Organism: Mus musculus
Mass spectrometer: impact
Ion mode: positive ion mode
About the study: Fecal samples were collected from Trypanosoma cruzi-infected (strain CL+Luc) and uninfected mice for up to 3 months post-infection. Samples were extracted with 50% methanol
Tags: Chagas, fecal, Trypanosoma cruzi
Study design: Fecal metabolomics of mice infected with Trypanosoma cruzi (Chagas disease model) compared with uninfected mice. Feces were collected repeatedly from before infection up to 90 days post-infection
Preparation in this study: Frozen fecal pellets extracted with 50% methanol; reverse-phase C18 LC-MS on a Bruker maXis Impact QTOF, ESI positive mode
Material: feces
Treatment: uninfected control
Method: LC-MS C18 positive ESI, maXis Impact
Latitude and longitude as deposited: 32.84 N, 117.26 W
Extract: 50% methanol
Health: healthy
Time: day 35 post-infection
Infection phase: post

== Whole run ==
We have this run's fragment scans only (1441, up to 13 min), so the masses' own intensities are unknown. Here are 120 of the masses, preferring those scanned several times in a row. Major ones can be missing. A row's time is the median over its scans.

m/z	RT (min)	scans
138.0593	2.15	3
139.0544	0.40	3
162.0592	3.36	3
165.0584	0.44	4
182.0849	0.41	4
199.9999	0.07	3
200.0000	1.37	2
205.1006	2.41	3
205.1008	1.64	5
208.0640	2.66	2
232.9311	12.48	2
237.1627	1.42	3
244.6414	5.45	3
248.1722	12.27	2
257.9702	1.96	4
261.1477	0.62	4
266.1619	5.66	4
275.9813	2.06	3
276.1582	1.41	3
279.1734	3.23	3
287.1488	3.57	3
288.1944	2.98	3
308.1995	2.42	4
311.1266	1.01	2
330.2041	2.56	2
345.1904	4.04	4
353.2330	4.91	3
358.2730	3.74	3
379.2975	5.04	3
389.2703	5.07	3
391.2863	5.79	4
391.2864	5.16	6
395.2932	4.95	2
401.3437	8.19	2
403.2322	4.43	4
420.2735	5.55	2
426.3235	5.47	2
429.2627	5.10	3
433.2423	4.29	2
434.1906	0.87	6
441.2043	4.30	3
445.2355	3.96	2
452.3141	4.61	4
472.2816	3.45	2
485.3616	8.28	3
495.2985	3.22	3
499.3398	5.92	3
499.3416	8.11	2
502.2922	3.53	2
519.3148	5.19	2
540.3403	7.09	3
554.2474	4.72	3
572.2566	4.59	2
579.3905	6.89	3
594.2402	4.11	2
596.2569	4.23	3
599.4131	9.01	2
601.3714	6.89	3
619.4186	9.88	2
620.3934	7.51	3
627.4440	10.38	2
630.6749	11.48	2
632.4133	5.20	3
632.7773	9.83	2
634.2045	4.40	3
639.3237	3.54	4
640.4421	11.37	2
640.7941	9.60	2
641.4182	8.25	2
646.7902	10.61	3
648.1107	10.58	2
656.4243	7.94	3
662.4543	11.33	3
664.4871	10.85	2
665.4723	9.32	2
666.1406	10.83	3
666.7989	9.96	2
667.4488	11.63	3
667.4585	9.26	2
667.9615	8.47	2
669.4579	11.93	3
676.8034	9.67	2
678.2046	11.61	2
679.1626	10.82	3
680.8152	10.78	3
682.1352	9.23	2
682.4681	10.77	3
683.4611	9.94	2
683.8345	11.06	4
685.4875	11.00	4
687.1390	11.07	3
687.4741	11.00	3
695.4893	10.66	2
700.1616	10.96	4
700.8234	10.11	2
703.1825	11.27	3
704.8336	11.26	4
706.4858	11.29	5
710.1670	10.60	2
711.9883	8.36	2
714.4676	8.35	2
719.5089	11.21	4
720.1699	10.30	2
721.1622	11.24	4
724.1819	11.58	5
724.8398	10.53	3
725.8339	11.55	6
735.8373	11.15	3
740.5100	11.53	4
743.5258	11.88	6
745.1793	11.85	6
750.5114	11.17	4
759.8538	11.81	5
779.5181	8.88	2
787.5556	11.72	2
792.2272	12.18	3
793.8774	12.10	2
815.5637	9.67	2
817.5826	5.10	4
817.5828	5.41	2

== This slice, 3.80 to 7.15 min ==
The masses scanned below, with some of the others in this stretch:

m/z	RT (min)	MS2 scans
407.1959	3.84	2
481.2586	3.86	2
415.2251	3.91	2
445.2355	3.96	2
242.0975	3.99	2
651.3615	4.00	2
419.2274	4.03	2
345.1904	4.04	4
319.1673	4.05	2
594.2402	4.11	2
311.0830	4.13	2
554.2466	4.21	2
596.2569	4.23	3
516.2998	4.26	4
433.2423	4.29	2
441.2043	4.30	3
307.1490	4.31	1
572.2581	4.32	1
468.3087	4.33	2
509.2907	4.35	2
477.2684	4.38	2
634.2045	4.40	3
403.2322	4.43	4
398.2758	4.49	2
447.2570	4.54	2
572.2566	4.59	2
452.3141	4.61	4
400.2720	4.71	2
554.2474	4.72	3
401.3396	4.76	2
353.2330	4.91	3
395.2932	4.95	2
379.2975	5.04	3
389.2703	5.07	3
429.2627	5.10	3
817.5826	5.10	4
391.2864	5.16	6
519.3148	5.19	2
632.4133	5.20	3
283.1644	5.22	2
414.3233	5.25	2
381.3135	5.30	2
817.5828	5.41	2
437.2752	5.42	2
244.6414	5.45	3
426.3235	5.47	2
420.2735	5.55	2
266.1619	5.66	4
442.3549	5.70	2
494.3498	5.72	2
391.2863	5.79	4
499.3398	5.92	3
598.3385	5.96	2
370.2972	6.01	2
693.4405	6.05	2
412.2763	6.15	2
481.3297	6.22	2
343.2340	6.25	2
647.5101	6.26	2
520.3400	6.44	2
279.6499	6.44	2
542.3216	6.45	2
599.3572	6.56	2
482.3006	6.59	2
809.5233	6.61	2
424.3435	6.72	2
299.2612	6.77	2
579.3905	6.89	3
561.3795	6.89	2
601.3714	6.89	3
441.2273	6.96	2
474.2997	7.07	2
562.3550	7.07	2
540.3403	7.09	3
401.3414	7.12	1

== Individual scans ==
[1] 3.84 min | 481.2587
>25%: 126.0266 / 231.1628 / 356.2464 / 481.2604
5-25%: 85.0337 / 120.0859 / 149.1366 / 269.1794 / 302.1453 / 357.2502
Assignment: Likely formula C21H40N2O8S ([M+H]+, ion C21H41N2O8S+). (p = 0.89). Class: Fatty Acyls. A better scan would help confirm this.
Annotated peaks:
  m/z 481.2604 C21H41N2O8S+ precursor
  m/z 356.2464 C19H34NO5+
  m/z 302.1453 C14H24NO4S+
  m/z 120.0859 C5H14NS+
Structure candidates for C21H40N2O8S [M+H]+, most likely first:
  C[N+](C)(C)CC(CC(=O)[O-])OC(=O)CCCCCCCCCCC(=O)NCCS(=O)(=O)O (in silico), p=0.18
  other, p=0.82

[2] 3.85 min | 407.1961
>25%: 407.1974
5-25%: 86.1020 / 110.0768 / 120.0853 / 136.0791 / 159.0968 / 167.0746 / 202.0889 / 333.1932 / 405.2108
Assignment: The ion is C22H28N2NaO4+. This ion alone may not settle the call.

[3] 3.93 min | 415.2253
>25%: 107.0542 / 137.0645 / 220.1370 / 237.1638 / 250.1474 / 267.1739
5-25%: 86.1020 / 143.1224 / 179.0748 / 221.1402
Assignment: Ion formula probably C23H31N2O5+. A better scan would help confirm this. Much of the strong signal is not assigned to this ion.

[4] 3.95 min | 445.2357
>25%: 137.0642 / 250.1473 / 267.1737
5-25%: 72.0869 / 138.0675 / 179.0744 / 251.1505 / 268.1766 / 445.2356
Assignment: Tentatively JBIR-94, COc1cc(CCC(=O)NCCCCNC(=O)CCc2ccc(O)c(OC)c2)ccc1O (C24H32N2O6, [M+H]+). (p = 0.67). Class: Phenols.
Structure candidates for C24H32N2O6 [M+H]+, most likely first:
  JBIR-94, COc1cc(CCC(=O)NCCCCNC(=O)CCc2ccc(O)c(OC)c2)ccc1O, p=0.67
  other, p=0.33

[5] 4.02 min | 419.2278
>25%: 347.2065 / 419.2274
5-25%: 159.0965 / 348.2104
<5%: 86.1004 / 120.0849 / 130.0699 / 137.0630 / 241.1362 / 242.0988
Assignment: Likely formula C18H36O9 ([M+Na]+, ion C18H36NaO9+). (p = 0.86). Class: Carboxylic acids and derivatives.
Structure candidates for C18H36O9 [M+Na]+, most likely first:
  CCCOCCOCCOCCOCCOCCOCCOCCC(=O)O, p=0.06
  O=C(O)CCOCCCOCCCOCCCOCCCOCC(O)CO (in silico), p=0.04
  CC(C)OCCOCCOCCOCCOCCOCCOCCC(=O)O, p=0.04
  COCCOCCOCCOCCOCCCOCCCOCCC(=O)O (in silico), p=0.03
  other, p=0.83

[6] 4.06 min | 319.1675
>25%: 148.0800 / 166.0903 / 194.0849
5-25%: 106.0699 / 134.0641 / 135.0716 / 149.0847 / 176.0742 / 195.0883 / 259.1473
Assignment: The ion is C17H23N2O4+. A better scan would help confirm this. Much of the strong signal is not assigned to this ion.

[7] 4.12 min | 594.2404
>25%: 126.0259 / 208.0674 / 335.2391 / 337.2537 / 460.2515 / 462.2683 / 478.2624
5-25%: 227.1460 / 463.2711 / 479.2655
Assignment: Ion formula probably C26H44NO10S2+. (p = 0.64).
Annotated peaks:
  m/z 462.2683 C22H40NO9+
  m/z 337.2537 C24H33O+

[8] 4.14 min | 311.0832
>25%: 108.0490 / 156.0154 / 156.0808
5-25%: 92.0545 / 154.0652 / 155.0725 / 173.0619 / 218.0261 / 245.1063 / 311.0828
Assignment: Likely Sulfadimethoxine, COc1cc(NS(=O)(=O)c2ccc(N)cc2)nc(OC)n1 (C12H14N4O4S, [M+H]+). (p = 0.79). Class: Benzene and substituted derivatives.
Annotated peaks:
  m/z 311.0828 C12H15N4O4S+ precursor
  m/z 245.1063 C12H13N4O2+ (loss of H2O2S)
  m/z 156.0808 C11H10N+
  m/z 155.0725 C8H11O3+
  m/z 108.0490 C3H10NOS+
  m/z 92.0545 C3H10NS+
Structure candidates for C12H14N4O4S [M+H]+, most likely first:
  Sulfadimethoxine, COc1cc(NS(=O)(=O)c2ccc(N)cc2)nc(OC)n1, p=0.79
  sulphamoprine, COc1cc(OC)nc(NS(=O)(=O)c2ccc(N)cc2)n1, p=0.09
  Sulfadoxine, COc1ncnc(NS(=O)(=O)c2ccc(N)cc2)c1OC, p=0.05
  other, p=0.07

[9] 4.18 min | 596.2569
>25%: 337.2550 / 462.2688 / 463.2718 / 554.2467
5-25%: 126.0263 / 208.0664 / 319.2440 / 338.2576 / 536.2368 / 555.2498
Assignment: Likely formula C26H45NO10S2 ([M+H]+, ion C26H46NO10S2+). (p = 0.88). Class: Steroids and steroid derivatives.
Annotated peaks:
  m/z 554.2467 C24H44NO9S2+ (loss of C2H2O)
  m/z 536.2368 C24H42NO8S2+ (loss of C2H4O2)
  m/z 208.0664 C7H14NO4S+
Structure candidates for C26H45NO10S2 [M+H]+, most likely first:
  3-Sulfocholyltaurine, CC(CCC(=O)NCCS(=O)(=O)O)C1CCC2C3C(O)CC4CC(OS(=O)(=O)O)CCC4(C)C3CC(O)C12C, p=0.45
  CC(CCC(=O)NCCS(=O)(=O)O)C1CCC2C3C(OS(=O)(=O)O)CC4CC(O)CCC4(C)C3CC(O)C12C, p=0.07
  other, p=0.48

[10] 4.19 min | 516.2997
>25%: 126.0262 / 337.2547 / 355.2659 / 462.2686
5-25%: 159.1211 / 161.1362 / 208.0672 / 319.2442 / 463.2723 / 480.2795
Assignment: The ion is C26H46NO7S+. (p = 1.00). Class: Steroids and steroid derivatives.
Annotated peaks:
  m/z 480.2795 C26H42NO5S+ (loss of 2 H2O)
  m/z 462.2686 C26H40NO4S+ (loss of 3 H2O)
  m/z 161.1362 C9H21S+
  m/z 159.1211 C9H19S+

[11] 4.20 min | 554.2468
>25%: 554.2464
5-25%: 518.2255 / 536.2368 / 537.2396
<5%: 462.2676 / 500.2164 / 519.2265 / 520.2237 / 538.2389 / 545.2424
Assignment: Mass differences fit H2O to 536.2368, 2 H2O to 518.2255. No confident formula. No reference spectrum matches.

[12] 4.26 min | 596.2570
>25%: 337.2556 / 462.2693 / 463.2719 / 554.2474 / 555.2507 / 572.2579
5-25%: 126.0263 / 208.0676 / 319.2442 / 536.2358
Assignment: Likely formula C26H45NO10S2 ([M+H]+, ion C26H46NO10S2+). (p = 0.89). Class: Steroids and steroid derivatives.
Annotated peaks:
  m/z 554.2474 C24H44NO9S2+ (loss of C2H2O)
  m/z 536.2358 C24H42NO8S2+ (loss of C2H4O2)
Structure candidates for C26H45NO10S2 [M+H]+, most likely first:
  3-Sulfocholyltaurine, CC(CCC(=O)NCCS(=O)(=O)O)C1CCC2C3C(O)CC4CC(OS(=O)(=O)O)CCC4(C)C3CC(O)C12C, p=0.45
  CC(CCC(=O)NCCS(=O)(=O)O)C1CCC2C3C(OS(=O)(=O)O)CC4CC(O)CCC4(C)C3CC(O)C12C, p=0.07
  other, p=0.48

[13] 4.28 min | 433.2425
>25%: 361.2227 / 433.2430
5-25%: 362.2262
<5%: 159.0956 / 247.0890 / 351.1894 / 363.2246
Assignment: Likely formula C19H38O9 ([M+Na]+, ion C19H38NaO9+). (p = 0.72). Class: Carboxylic acids and derivatives.
Structure candidates for C19H38O9 [M+Na]+, most likely first:
  CCCCOCCOCCOCCOCCOCCOCCOCCC(=O)O, p=0.23
  other, p=0.77

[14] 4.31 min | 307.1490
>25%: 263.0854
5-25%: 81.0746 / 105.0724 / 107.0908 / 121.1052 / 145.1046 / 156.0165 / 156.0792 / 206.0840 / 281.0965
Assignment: Formula candidates: C16H23N2O2S+ 0.09. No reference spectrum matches.

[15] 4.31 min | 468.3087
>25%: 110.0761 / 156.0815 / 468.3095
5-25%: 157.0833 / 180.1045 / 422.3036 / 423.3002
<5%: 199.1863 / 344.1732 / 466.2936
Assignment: Likely formula C24H41N3O6 ([M+H]+, ion C24H42N3O6+). A better scan would help confirm this. (p = 0.74).
Annotated peaks:
  m/z 468.3095 C24H42N3O6+ precursor
  m/z 422.3036 C23H40N3O4+ (loss of CH2O2)
  m/z 180.1045 C10H14NO2+
  m/z 156.0815 C11H10N+

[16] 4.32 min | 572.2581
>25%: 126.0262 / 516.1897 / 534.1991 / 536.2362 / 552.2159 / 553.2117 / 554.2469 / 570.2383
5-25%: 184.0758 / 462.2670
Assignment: Mass differences fit H2O to 554.2469, 2 H2O to 536.2362. No confident formula. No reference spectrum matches.

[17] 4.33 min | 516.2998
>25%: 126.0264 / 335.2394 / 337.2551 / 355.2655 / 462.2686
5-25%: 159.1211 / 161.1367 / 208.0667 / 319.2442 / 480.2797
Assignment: The ion is C26H46NO7S+. (p = 1.00).
Annotated peaks:
  m/z 480.2797 C26H42NO5S+ (loss of 2 H2O)
  m/z 462.2686 C26H40NO4S+ (loss of 3 H2O)
  m/z 208.0667 C7H14NO4S+
  m/z 161.1367 C9H21S+
  m/z 159.1211 C9H19S+

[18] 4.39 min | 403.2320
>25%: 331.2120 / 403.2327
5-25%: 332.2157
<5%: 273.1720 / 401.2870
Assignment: Likely formula C18H36O8 ([M+Na]+, ion C18H36NaO8+). (p = 0.85)

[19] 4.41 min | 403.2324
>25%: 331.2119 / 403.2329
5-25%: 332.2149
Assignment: Likely formula C18H36O8 ([M+Na]+, ion C18H36NaO8+). (p = 0.85)

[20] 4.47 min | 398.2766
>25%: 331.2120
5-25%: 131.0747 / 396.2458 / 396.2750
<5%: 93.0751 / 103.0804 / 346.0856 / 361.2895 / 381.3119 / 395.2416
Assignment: Appears at about the same time as scan 18, and together they fit one molecule, C18H36O8, as [M+Na]+ there and [M+NH4]+ here. So this ion is probably C18H40NO8+.
Annotated peaks:
  m/z 331.2120 C17H31O6+

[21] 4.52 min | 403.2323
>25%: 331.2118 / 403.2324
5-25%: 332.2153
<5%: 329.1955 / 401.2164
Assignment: Likely formula C18H36O8 ([M+Na]+, ion C18H36NaO8+). (p = 0.85)

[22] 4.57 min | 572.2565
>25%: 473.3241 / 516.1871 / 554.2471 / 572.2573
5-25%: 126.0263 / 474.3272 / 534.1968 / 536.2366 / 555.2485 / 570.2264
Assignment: Mass differences fit H2O to 554.2471, 2 H2O to 536.2366. No confident formula. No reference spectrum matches.

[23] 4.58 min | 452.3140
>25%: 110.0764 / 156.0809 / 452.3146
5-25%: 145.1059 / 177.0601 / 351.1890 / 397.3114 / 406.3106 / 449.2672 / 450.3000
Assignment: The ion is C24H42N3O5+. A better scan would help confirm this.

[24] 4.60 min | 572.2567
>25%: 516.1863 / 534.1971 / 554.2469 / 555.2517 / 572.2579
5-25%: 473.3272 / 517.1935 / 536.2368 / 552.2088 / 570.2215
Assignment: Mass differences fit H2O to 554.2469, 2 H2O to 536.2368. No confident formula. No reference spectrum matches.

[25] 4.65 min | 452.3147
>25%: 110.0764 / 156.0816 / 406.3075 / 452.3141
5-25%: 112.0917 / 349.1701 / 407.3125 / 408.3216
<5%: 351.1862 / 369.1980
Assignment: The ion is C24H42N3O5+. A better scan would help confirm this.

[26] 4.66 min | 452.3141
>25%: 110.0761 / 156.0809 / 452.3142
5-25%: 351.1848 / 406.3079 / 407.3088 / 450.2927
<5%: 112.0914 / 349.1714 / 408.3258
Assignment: Likely formula C24H41N3O5 ([M+H]+, ion C24H42N3O5+). A better scan would help confirm this. (p = 0.71).
Annotated peaks:
  m/z 452.3142 C24H42N3O5+ precursor
  m/z 408.3258 C23H42N3O3+ (loss of CO2)
  m/z 406.3079 C23H40N3O3+ (loss of CH2O2)
  m/z 156.0809 C11H10N+

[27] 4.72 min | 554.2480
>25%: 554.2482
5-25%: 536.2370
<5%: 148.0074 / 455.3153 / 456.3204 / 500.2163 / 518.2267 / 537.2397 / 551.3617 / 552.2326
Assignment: Mass differences fit H2O to 536.2370, 2 H2O to 518.2267, 3 H2O to 500.2163. No confident formula. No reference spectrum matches.

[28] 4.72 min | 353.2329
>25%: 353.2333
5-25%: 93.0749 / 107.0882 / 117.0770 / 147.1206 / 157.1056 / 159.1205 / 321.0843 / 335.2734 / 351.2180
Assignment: Ion formula probably C20H33O5+.

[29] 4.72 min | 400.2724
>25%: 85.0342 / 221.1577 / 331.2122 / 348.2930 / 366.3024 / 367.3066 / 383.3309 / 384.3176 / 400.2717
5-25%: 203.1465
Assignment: Ion formula probably C21H38NO6+. Much of the strong signal is not assigned to this ion.

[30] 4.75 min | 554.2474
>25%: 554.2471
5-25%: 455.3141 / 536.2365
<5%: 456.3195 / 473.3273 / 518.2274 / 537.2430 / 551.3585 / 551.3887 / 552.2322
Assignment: Mass differences fit H2O to 536.2365, 2 H2O to 518.2274. No confident formula. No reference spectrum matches.

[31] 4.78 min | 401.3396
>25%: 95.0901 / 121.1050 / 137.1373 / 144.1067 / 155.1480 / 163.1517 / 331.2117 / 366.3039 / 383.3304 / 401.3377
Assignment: The ion is C22H45N2O4+. A better scan would help confirm this. Much of the strong signal is not assigned to this ion.

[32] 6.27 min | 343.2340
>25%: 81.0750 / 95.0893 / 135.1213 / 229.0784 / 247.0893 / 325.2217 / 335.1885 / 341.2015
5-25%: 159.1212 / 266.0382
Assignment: Mass differences fit H2O to 325.2217. No confident formula. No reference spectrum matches.

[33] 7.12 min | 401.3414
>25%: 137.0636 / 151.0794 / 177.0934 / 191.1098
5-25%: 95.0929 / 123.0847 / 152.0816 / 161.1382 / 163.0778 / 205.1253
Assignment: No confident formula. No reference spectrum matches.

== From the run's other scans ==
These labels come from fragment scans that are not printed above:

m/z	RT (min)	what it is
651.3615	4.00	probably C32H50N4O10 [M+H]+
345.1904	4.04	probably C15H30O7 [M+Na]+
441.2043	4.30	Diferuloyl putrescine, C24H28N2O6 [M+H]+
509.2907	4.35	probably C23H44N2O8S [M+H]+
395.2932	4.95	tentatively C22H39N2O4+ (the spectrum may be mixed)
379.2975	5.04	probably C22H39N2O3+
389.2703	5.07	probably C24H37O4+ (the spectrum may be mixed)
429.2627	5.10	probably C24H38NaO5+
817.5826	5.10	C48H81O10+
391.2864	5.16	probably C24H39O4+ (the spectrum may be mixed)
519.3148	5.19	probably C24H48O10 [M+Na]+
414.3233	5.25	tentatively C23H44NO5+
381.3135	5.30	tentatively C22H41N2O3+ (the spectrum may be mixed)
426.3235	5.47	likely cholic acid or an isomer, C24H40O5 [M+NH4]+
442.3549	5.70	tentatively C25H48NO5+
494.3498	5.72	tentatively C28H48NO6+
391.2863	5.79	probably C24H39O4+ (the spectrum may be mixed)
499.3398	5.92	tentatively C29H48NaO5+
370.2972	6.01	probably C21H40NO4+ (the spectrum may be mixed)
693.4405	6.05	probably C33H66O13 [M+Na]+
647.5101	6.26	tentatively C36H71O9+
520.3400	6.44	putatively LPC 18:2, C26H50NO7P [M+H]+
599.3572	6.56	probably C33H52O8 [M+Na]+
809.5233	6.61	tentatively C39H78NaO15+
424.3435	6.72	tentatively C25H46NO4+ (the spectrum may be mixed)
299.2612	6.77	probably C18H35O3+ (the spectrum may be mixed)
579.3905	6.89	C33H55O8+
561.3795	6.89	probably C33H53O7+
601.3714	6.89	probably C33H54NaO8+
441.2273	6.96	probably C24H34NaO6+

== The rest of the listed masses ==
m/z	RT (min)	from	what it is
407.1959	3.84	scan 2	probably C22H28N2NaO4+
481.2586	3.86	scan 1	probably C21H40N2O8S [M+H]+
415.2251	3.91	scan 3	tentatively C23H31N2O5+ (the spectrum may be mixed)
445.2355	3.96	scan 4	tentatively JBIR-94, C24H32N2O6 [M+H]+
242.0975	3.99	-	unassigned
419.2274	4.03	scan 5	probably C18H36O9 [M+Na]+
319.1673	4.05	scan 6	probably C17H23N2O4+ (the spectrum may be mixed)
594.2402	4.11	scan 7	tentatively C26H44NO10S2+
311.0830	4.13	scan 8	likely Sulfadimethoxine, C12H14N4O4S [M+H]+, often an added standard
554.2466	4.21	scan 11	unassigned
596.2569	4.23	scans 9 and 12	probably C26H45NO10S2 [M+H]+
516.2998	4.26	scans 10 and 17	C26H46NO7S+
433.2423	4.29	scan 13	probably C19H38O9 [M+Na]+
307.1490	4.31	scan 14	unassigned
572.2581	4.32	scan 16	unassigned
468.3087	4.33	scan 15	probably C24H41N3O6 [M+H]+
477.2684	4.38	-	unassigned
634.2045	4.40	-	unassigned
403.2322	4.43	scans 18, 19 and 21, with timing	probably [M+Na]+ of the molecule that gives 398.2758 (C18H36O8)
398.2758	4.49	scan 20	probably C18H36O8 [M+NH4]+
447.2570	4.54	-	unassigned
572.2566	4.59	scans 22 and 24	unassigned
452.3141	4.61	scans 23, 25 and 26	probably C24H41N3O5 [M+H]+
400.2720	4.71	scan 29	tentatively C21H38NO6+ (the spectrum may be mixed)
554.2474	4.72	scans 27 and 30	unassigned
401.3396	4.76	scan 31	probably C22H45N2O4+ (the spectrum may be mixed)
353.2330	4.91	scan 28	tentatively C20H33O5+
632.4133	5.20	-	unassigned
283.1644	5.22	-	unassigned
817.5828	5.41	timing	probably [2M+H]+ of the molecule that gives 426.3235 (likely cholic acid or an isomer)
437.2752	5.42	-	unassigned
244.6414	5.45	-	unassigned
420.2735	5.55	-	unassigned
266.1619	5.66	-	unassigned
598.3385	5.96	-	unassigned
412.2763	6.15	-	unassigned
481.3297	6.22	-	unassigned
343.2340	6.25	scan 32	unassigned
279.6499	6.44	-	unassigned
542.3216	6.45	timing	probably [M+Na]+ of the molecule that gives 520.3400 (putatively LPC 18:2)
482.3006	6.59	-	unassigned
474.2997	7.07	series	likely an ethoxylated polymer, in a series 44.026 Da apart in neutral mass
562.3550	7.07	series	likely an ethoxylated polymer, in a series 44.026 Da apart in neutral mass
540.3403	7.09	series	likely an ethoxylated polymer, in a series 44.026 Da apart in neutral mass
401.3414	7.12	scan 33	unassigned

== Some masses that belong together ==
- At 4.49 min, 2 masses probably come from one molecule, C18H36O8: 398.2758 [M+NH4]+ and 403.2322 [M+Na]+.
- At 5.47 min, 2 masses probably come from one molecule, likely cholic acid or an isomer (C24H40O5): 426.3235 [M+NH4]+ and 817.5828 [2M+H]+.
- At 6.44 min, 2 masses probably come from one molecule, putatively LPC 18:2 (C26H50NO7P): 520.3400 [M+H]+ and 542.3216 [M+Na]+.